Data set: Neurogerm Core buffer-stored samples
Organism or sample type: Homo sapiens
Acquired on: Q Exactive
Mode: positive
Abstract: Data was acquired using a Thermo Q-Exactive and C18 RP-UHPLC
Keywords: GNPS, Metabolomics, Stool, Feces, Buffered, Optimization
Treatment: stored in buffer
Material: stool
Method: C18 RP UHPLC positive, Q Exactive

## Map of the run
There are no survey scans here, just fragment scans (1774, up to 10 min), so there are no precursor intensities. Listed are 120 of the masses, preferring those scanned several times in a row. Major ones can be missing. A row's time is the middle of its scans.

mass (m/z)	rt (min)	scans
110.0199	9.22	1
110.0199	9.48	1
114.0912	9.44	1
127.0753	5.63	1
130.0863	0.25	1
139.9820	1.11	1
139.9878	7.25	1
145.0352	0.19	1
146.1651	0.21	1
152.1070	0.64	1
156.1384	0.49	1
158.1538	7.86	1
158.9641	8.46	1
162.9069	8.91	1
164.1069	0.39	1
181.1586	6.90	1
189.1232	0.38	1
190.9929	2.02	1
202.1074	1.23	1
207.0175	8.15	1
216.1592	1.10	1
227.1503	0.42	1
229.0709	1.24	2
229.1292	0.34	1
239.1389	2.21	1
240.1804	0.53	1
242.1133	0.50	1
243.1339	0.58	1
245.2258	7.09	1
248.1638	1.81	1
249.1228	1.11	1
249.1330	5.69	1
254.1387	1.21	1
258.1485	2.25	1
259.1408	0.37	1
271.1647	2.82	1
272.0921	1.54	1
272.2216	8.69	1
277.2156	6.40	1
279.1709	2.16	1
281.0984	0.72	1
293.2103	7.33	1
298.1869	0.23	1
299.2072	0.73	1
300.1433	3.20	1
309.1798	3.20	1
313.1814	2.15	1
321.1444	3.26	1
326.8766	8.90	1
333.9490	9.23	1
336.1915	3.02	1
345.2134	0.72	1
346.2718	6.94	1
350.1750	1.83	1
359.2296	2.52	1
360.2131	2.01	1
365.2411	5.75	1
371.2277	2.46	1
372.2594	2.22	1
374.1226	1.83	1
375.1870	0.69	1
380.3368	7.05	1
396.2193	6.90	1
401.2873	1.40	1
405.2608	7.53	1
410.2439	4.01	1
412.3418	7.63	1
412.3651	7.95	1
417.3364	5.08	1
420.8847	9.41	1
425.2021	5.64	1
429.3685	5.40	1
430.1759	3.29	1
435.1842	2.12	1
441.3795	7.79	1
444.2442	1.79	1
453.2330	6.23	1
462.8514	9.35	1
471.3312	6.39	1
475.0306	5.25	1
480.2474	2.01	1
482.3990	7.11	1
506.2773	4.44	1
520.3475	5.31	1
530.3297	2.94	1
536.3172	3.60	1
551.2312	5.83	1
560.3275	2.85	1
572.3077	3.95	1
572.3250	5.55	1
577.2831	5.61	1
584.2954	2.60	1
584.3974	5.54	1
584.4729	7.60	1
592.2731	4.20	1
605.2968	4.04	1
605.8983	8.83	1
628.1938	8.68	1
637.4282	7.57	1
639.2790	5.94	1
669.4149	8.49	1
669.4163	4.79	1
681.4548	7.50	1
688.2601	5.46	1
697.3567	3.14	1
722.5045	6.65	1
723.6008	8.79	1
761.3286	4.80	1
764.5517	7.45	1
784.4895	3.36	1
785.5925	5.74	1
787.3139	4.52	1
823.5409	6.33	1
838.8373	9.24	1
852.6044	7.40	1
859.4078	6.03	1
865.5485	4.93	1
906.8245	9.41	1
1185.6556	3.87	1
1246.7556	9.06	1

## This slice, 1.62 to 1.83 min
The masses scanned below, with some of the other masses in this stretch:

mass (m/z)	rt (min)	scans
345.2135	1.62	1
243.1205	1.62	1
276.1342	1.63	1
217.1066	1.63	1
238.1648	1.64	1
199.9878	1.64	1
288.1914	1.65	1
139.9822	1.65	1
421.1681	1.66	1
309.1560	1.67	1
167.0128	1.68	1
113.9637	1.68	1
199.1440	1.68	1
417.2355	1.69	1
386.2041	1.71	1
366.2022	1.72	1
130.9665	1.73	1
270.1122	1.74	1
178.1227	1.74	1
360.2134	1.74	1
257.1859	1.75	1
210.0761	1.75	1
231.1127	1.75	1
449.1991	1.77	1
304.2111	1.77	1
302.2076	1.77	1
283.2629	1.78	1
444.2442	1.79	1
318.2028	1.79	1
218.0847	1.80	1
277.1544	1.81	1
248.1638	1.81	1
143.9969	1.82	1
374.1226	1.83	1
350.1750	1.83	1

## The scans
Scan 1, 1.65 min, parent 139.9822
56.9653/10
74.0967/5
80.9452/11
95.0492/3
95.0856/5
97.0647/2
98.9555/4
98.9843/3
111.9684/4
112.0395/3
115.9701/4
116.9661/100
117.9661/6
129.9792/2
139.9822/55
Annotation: Reads as inorganic or metal-containing ion. This scan alone may not settle the call. Estimated probability 0.78.

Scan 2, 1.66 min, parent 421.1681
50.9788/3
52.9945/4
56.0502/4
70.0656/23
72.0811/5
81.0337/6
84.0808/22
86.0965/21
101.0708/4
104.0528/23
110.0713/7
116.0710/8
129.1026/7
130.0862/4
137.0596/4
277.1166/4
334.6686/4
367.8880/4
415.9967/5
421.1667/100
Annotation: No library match. No confident formula. Small ions: 130.0862 C6H12NO2+, 129.1026 C6H13N2O+, 116.0710 C5H10NO2+, 110.0713 C5H8N3+, 101.0708 C4H9N2O+, 86.0965 C5H12N+, 84.0808 C5H10N+, 81.0337 C5H5O+, 72.0811 C4H10N+, 70.0656 C4H8N+, 56.0502 C3H6N+.

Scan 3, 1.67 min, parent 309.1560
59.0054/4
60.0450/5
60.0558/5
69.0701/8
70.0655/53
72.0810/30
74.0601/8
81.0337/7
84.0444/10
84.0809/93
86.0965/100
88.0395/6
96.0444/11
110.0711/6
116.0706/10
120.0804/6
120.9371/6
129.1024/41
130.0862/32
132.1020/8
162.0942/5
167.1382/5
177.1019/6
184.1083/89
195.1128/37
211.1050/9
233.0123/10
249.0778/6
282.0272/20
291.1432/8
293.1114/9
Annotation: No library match. Formula candidates: C14H21N4O4+, score 0.77. If right, neutral C14H20N4O4, [M+H]+. If C14H21N4O4+: assigned product ions: 195.1128 C10H15N2O2+, 184.1083 C8H14N3O2+, 177.1019 C10H13N2O+, 132.1020 C6H14NO2+, 130.0862 C6H12NO2+, 129.1024 C6H13N2O+, 120.0804 C8H10N+, 116.0706 C5H10NO2+, 110.0711 C5H8N3+, 96.0444 C5H6NO+, 88.0395 C3H6NO2+, 86.0965 C5H12N+, 84.0809 C5H10N+, 84.0444 C4H6NO+, 81.0337 C5H5O+, 74.0601 C3H8NO+, 72.0810 C4H10N+, 70.0655 C4H8N+, 69.0701 C5H9+, 60.0450 C2H6NO+.

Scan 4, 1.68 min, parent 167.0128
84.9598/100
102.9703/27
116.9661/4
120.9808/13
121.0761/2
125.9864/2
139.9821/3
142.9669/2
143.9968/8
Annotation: Reads as inorganic or metal-containing ion. Estimated probability 0.80.

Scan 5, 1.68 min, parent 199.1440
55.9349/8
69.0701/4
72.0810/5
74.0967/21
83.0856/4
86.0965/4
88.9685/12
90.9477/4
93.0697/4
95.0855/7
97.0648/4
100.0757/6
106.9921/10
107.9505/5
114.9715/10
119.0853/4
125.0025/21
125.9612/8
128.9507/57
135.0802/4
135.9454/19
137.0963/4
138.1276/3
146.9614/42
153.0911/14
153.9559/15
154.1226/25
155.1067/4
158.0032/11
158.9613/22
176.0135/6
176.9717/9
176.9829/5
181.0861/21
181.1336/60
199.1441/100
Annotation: Reads as inorganic or metal-containing ion. This scan alone may not settle the call. Estimated probability 0.78.

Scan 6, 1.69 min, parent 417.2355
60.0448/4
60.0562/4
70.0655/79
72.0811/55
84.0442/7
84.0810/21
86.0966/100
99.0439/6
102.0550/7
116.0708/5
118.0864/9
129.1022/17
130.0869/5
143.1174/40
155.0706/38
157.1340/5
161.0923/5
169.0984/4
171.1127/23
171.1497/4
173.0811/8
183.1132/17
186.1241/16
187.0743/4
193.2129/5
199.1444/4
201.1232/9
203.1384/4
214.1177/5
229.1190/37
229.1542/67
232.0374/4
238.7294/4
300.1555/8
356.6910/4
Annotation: Likely formula C18H32N4O7 ([M+H]+, ion C18H33N4O7+). Estimated probability 0.92.
Annotated peaks:
  60.0448: C2H6NO+
  70.0655: C4H8N+
  72.0811: C4H10N+
  84.0442: C4H6NO+
  84.0810: C5H10N+
  86.0966: C5H12N+
  99.0439: C5H7O2+
  102.0550: C4H8NO2+
  116.0708: C5H10NO2+
  118.0864: C5H12NO2+
  129.1022: C6H13N2O+
  130.0869: C6H12NO2+
  143.1174: C7H15N2O+
  155.0706: C8H11O3+
  157.1340: C8H17N2O+
  161.0923: C6H13N2O3+
  171.1127: C8H15N2O2+
  171.1497: C9H19N2O+
  173.0811: C8H13O4+
  183.1132: C9H15N2O2+
  186.1241: C8H16N3O2+
  199.1444: C10H19N2O2+
  201.1232: C9H17N2O3+
  214.1177: C9H16N3O3+
  229.1190: C10H17N2O4+
  229.1542: C11H21N2O3+
  300.1555: C13H22N3O5+

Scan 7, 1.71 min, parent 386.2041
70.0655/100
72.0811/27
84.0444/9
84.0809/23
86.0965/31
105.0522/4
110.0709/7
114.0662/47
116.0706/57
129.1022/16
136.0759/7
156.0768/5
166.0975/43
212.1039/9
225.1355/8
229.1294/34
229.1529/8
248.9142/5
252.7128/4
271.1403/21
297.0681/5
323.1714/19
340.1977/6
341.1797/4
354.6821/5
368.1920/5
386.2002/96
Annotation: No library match. Formula candidates: C16H28N5O6+, score 0.20. Small ions: 166.0975 C8H12N3O+, 156.0768 C6H10N3O2+, 136.0759 C8H10NO+, 129.1022 C6H13N2O+, 116.0706 C5H10NO2+, 114.0662 C4H8N3O+, 110.0709 C5H8N3+, 86.0965 C5H12N+, 84.0809 C5H10N+, 84.0444 C4H6NO+, 72.0811 C4H10N+, 70.0655 C4H8N+.

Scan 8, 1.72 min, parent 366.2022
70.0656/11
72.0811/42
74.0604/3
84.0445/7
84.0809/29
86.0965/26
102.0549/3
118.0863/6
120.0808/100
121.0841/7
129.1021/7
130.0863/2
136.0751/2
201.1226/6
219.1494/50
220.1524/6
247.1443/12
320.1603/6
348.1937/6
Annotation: [M+H]+ of C18H27N3O5; a weak lead is Val-Phe-Thr, CC(C)C(N)C(=O)NC(Cc1ccccc1)C(=O)NC(C(=O)O)C(C)O or something close to it. Estimated probability 0.68. Class: Polypeptides.
Annotated peaks:
  70.0656: C4H8N+
  72.0811: C4H10N+
  84.0445: C4H6NO+
  84.0809: C5H10N+
  86.0965: C5H12N+
  118.0863: C5H12NO2+
  120.0808: C8H10N+
  129.1021: C6H13N2O+
  201.1226: C9H17N2O3+
  219.1494: C13H19N2O+
  247.1443: C14H19N2O2+
  320.1603: C16H22N3O4+

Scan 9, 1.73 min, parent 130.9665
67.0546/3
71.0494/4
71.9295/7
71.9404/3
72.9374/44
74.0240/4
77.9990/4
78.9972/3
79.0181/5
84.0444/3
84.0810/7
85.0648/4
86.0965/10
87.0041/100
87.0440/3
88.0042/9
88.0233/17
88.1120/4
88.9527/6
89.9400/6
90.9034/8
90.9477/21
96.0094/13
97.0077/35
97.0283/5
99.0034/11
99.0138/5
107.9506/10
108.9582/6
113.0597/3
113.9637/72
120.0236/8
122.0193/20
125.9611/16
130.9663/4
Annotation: Likely iron adduct ion: FeC2H5NO2+. Estimated probability 0.97.

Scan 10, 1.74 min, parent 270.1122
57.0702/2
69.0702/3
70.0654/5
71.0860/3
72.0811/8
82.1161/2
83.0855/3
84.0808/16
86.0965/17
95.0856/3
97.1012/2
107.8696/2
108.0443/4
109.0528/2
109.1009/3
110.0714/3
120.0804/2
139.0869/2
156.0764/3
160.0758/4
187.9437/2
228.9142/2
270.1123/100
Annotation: Best ion formula, uncertain: C16H16NO3+. Estimated probability 0.55.
Annotated peaks:
  57.0702: C4H9+
  69.0702: C5H9+
  70.0654: C4H8N+
  72.0811: C4H10N+
  83.0855: C6H11+
  84.0808: C5H10N+
  95.0856: C7H11+
  108.0443: C6H6NO+
  109.0528: C6H7NO+•
  120.0804: C8H10N+
  160.0758: C10H10NO+
  270.1123: C16H16NO3+ precursor

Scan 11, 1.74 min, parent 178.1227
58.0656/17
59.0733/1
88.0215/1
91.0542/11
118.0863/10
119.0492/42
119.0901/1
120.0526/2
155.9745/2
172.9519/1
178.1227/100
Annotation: Composition C11H16NO+; not identified further. Estimated probability 1.00.
Annotated peaks:
  58.0656: C3H8N+
  91.0542: C7H7+
  119.0492: C8H7O+
  178.1227: C11H16NO+ precursor
Possible structures for C11H16NO [M]+ (probability):
  (3-formylphenyl)methyl-trimethylazanium, C[N+](C)(C)Cc1cccc(C=O)c1 (0.34)
  (2-formylphenyl)methyl-trimethylazanium, C[N+](C)(C)Cc1ccccc1C=O (0.27)
  trimethyl(phenacyl)azanium, C[N+](C)(C)CC(=O)c1ccccc1 (0.16)
  (4-formylphenyl)methyl-trimethylazanium, C[N+](C)(C)Cc1ccc(C=O)cc1 (0.04)
  other (0.19)

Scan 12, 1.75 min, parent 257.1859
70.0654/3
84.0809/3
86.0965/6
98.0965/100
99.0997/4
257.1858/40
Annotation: Likely formula C13H24N2O3 ([M+H]+, ion C13H25N2O3+). Estimated probability 0.98. Class: Carboxylic acids and derivatives.
Annotated peaks:
  86.0965: C5H12N+
  98.0965: C6H12N+
  257.1858: C13H25N2O3+ precursor

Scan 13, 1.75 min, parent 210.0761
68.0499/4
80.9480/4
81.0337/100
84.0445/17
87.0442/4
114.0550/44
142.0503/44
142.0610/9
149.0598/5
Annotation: Tentatively 1-(furan-2-ylmethyl)-5-oxopyrrolidine-2-carboxylic acid, O=C(O)C1CCC(=O)N1Cc1ccco1 (C10H11NO4, [M+H]+). Estimated probability 0.63. Class: Carboxylic acids and derivatives.
Annotated peaks:
  68.0499: C4H6N+
  81.0337: C5H5O+
  84.0445: C4H6NO+
  114.0550: C5H8NO2+
  142.0503: C6H8NO3+
  149.0598: C9H9O2+
Possible structures for C10H11NO4 [M+H]+ (probability):
  1-(furan-2-ylmethyl)-5-oxopyrrolidine-2-carboxylic acid, O=C(O)C1CCC(=O)N1Cc1ccco1 (0.63)
  1-(2-furylmethyl)-5-oxopyrrolidine-3-carboxylic acid, O=C(O)C1CC(=O)N(Cc2ccco2)C1 (0.06)
  5-oxo-1-(2H-pyran-2-yl)pyrrolidine-2-carboxylic acid, O=C(O)C1CCC(=O)N1C1C=CC=CO1 (0.03)
  other (0.28)

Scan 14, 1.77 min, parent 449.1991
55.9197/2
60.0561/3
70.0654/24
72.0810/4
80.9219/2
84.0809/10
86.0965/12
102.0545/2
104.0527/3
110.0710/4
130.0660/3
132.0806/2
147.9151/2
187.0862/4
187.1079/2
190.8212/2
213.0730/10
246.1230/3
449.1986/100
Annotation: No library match. No confident formula. Small ions: 132.0806 C9H10N+, 110.0710 C5H8N3+, 102.0545 C4H8NO2+, 86.0965 C5H12N+, 84.0809 C5H10N+, 72.0810 C4H10N+, 70.0654 C4H8N+.

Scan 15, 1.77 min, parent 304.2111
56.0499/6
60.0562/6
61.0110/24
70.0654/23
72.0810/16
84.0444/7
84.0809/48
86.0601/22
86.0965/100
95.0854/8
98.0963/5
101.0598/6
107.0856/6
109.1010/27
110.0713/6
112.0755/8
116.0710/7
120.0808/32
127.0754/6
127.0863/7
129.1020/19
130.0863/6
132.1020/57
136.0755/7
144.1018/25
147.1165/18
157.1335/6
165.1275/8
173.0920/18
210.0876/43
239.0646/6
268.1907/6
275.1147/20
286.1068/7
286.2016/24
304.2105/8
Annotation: Best ion formula, uncertain: C15H30NO5+. Estimated probability 0.56.
Annotated peaks:
  56.0499: C3H6N+
  70.0654: C4H8N+
  72.0810: C4H10N+
  84.0444: C4H6NO+
  84.0809: C5H10N+
  86.0601: C4H8NO+
  86.0965: C5H12N+
  95.0854: C7H11+
  98.0963: C6H12N+
  101.0598: C5H9O2+
  107.0856: C8H11+
  109.1010: C8H13+
  112.0755: C6H10NO+
  116.0710: C5H10NO2+
  120.0808: C8H10N+
  127.0754: C7H11O2+
  130.0863: C6H12NO2+
  132.1020: C6H14NO2+
  136.0755: C8H10NO+
  144.1018: C7H14NO2+
  147.1165: C11H15+
  165.1275: C11H17O+
  268.1907: C15H26NO3+
  286.2016: C15H28NO4+
  304.2105: C15H30NO5+ precursor

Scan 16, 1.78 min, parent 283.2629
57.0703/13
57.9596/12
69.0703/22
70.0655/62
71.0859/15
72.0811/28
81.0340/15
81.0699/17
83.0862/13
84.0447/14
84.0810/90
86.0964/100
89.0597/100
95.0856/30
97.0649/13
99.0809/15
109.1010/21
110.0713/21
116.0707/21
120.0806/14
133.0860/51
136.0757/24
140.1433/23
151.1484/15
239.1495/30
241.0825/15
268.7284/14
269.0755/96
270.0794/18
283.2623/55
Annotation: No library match. No confident formula. Small ions: 151.1484 C11H19+, 109.1010 C8H13+, 99.0809 C6H11O+, 97.0649 C6H9O+, 95.0856 C7H11+, 89.0597 C4H9O2+, 83.0862 C6H11+, 81.0699 C6H9+, 81.0340 C5H5O+, 72.0811 C4H10N+, 71.0859 C5H11+, 70.0655 C4H8N+, 69.0703 C5H9+, 57.0703 C4H9+.

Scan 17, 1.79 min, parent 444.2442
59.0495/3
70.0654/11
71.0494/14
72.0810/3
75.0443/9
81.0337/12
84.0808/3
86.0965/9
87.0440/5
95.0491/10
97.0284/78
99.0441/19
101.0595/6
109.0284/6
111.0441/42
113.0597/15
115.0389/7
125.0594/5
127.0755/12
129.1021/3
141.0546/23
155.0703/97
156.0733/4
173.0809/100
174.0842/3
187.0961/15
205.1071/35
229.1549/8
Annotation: Likely formula C18H34O11 ([M+NH4]+, ion C18H38NO11+). Estimated probability 0.95. Class: Organooxygen compounds.
Annotated peaks:
  71.0494: C4H7O+
  75.0443: C3H7O2+
  81.0337: C5H5O+
  87.0440: C4H7O2+
  95.0491: C6H7O+
  97.0284: C5H5O2+
  99.0441: C5H7O2+
  101.0595: C5H9O2+
  109.0284: C6H5O2+
  111.0441: C6H7O2+
  113.0597: C6H9O2+
  115.0389: C5H7O3+
  125.0594: C7H9O2+
  127.0755: C7H11O2+
  141.0546: C7H9O3+
  155.0703: C8H11O3+
  173.0809: C8H13O4+
  187.0961: C9H15O4+
  205.1071: C9H17O5+
Possible structures for C18H34O11 [M+NH4]+ (probability):
  COCC1OC(OC2C(COC)OC(O)C(OC)C2OC)C(OC)C(OC)C1O (0.27)
  COCC1OC(OC2C(CO)OC(O)C(OC)C2OC)C(OC)C(OC)C1OC (0.06)
  other (0.67)

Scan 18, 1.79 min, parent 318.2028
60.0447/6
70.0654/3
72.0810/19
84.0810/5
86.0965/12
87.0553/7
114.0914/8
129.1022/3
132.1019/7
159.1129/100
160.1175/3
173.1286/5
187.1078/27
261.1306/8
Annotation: Likely formula C14H27N3O5 ([M+H]+, ion C14H28N3O5+). Estimated probability 0.99. Class: Carboxylic acids and derivatives.
Annotated peaks:
  60.0447: C2H6NO+
  72.0810: C4H10N+
  84.0810: C5H10N+
  86.0965: C5H12N+
  87.0553: C3H7N2O+
  114.0914: C6H12NO+
  132.1019: C6H14NO2+
  159.1129: C7H15N2O2+
  173.1286: C8H17N2O2+
  187.1078: C8H15N2O3+
Possible structures for C14H27N3O5 [M+H]+ (probability):
  Ser-Val-Leu, CC(C)CC(NC(=O)C(NC(=O)C(N)CO)C(C)C)C(=O)O (0.15)
  Ser-Val-Ile, CCC(C)C(NC(=O)C(NC(=O)C(N)CO)C(C)C)C(=O)O (0.12)
  other (0.73)

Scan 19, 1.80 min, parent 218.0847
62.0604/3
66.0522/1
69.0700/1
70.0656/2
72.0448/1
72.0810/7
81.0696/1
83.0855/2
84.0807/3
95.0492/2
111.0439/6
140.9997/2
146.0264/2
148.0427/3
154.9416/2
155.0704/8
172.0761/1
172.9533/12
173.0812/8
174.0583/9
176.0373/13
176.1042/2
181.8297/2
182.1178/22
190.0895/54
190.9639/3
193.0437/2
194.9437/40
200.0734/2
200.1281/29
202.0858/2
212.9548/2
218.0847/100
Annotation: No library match. No confident formula. Precursor loses CO to 190.0895, C3H6 to 176.0373. Small ions: 155.0704 C8H11O3+, 111.0439 C6H7O2+, 84.0807 C5H10N+, 72.0810 C4H10N+, 62.0604 C2H8NO+.

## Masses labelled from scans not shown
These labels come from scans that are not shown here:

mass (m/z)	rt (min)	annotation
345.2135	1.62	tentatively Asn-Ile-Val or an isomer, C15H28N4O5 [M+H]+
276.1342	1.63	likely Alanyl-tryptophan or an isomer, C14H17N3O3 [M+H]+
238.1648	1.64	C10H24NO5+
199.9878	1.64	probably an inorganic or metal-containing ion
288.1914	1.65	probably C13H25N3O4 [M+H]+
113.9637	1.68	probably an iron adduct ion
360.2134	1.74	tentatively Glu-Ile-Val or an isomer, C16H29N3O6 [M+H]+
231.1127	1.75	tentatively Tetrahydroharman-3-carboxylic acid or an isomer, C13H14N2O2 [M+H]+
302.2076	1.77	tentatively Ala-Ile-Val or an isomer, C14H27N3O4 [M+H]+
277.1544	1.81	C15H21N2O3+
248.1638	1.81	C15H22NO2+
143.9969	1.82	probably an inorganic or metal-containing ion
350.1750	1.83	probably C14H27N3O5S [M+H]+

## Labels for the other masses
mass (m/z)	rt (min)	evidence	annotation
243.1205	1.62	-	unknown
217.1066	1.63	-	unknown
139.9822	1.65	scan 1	probably an inorganic or metal-containing ion
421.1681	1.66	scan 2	unknown
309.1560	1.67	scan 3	unknown
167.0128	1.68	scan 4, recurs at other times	probably an inorganic or metal-containing ion (perhaps background, or a peak's tail)
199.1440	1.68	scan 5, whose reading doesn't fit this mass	unknown
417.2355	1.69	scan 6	probably C18H32N4O7 [M+H]+
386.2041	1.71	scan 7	unknown
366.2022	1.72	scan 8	tentatively Val-Phe-Thr or an isomer, C18H27N3O5 [M+H]+
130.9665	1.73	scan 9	probably an iron adduct ion
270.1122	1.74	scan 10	tentatively C16H16NO3+
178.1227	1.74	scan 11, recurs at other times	C11H16NO+ (perhaps background, or a peak's tail)
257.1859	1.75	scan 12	probably C13H24N2O3 [M+H]+
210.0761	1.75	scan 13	tentatively 1-(furan-2-ylmethyl)-5-oxopyrrolidine-2-carboxylic acid, C10H11NO4 [M+H]+
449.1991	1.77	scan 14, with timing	probably [M+Na]+ of the molecule that gives 444.2442 (C18H34O11)
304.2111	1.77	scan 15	tentatively C15H30NO5+
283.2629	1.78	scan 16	unknown
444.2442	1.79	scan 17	probably C18H34O11 [M+NH4]+
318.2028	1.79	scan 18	probably C14H27N3O5 [M+H]+
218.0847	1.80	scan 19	unknown
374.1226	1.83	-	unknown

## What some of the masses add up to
- At 1.79 min, 2 masses probably come from one molecule, C18H34O11: 444.2442 [M+NH4]+ and 449.1991 [M+Na]+.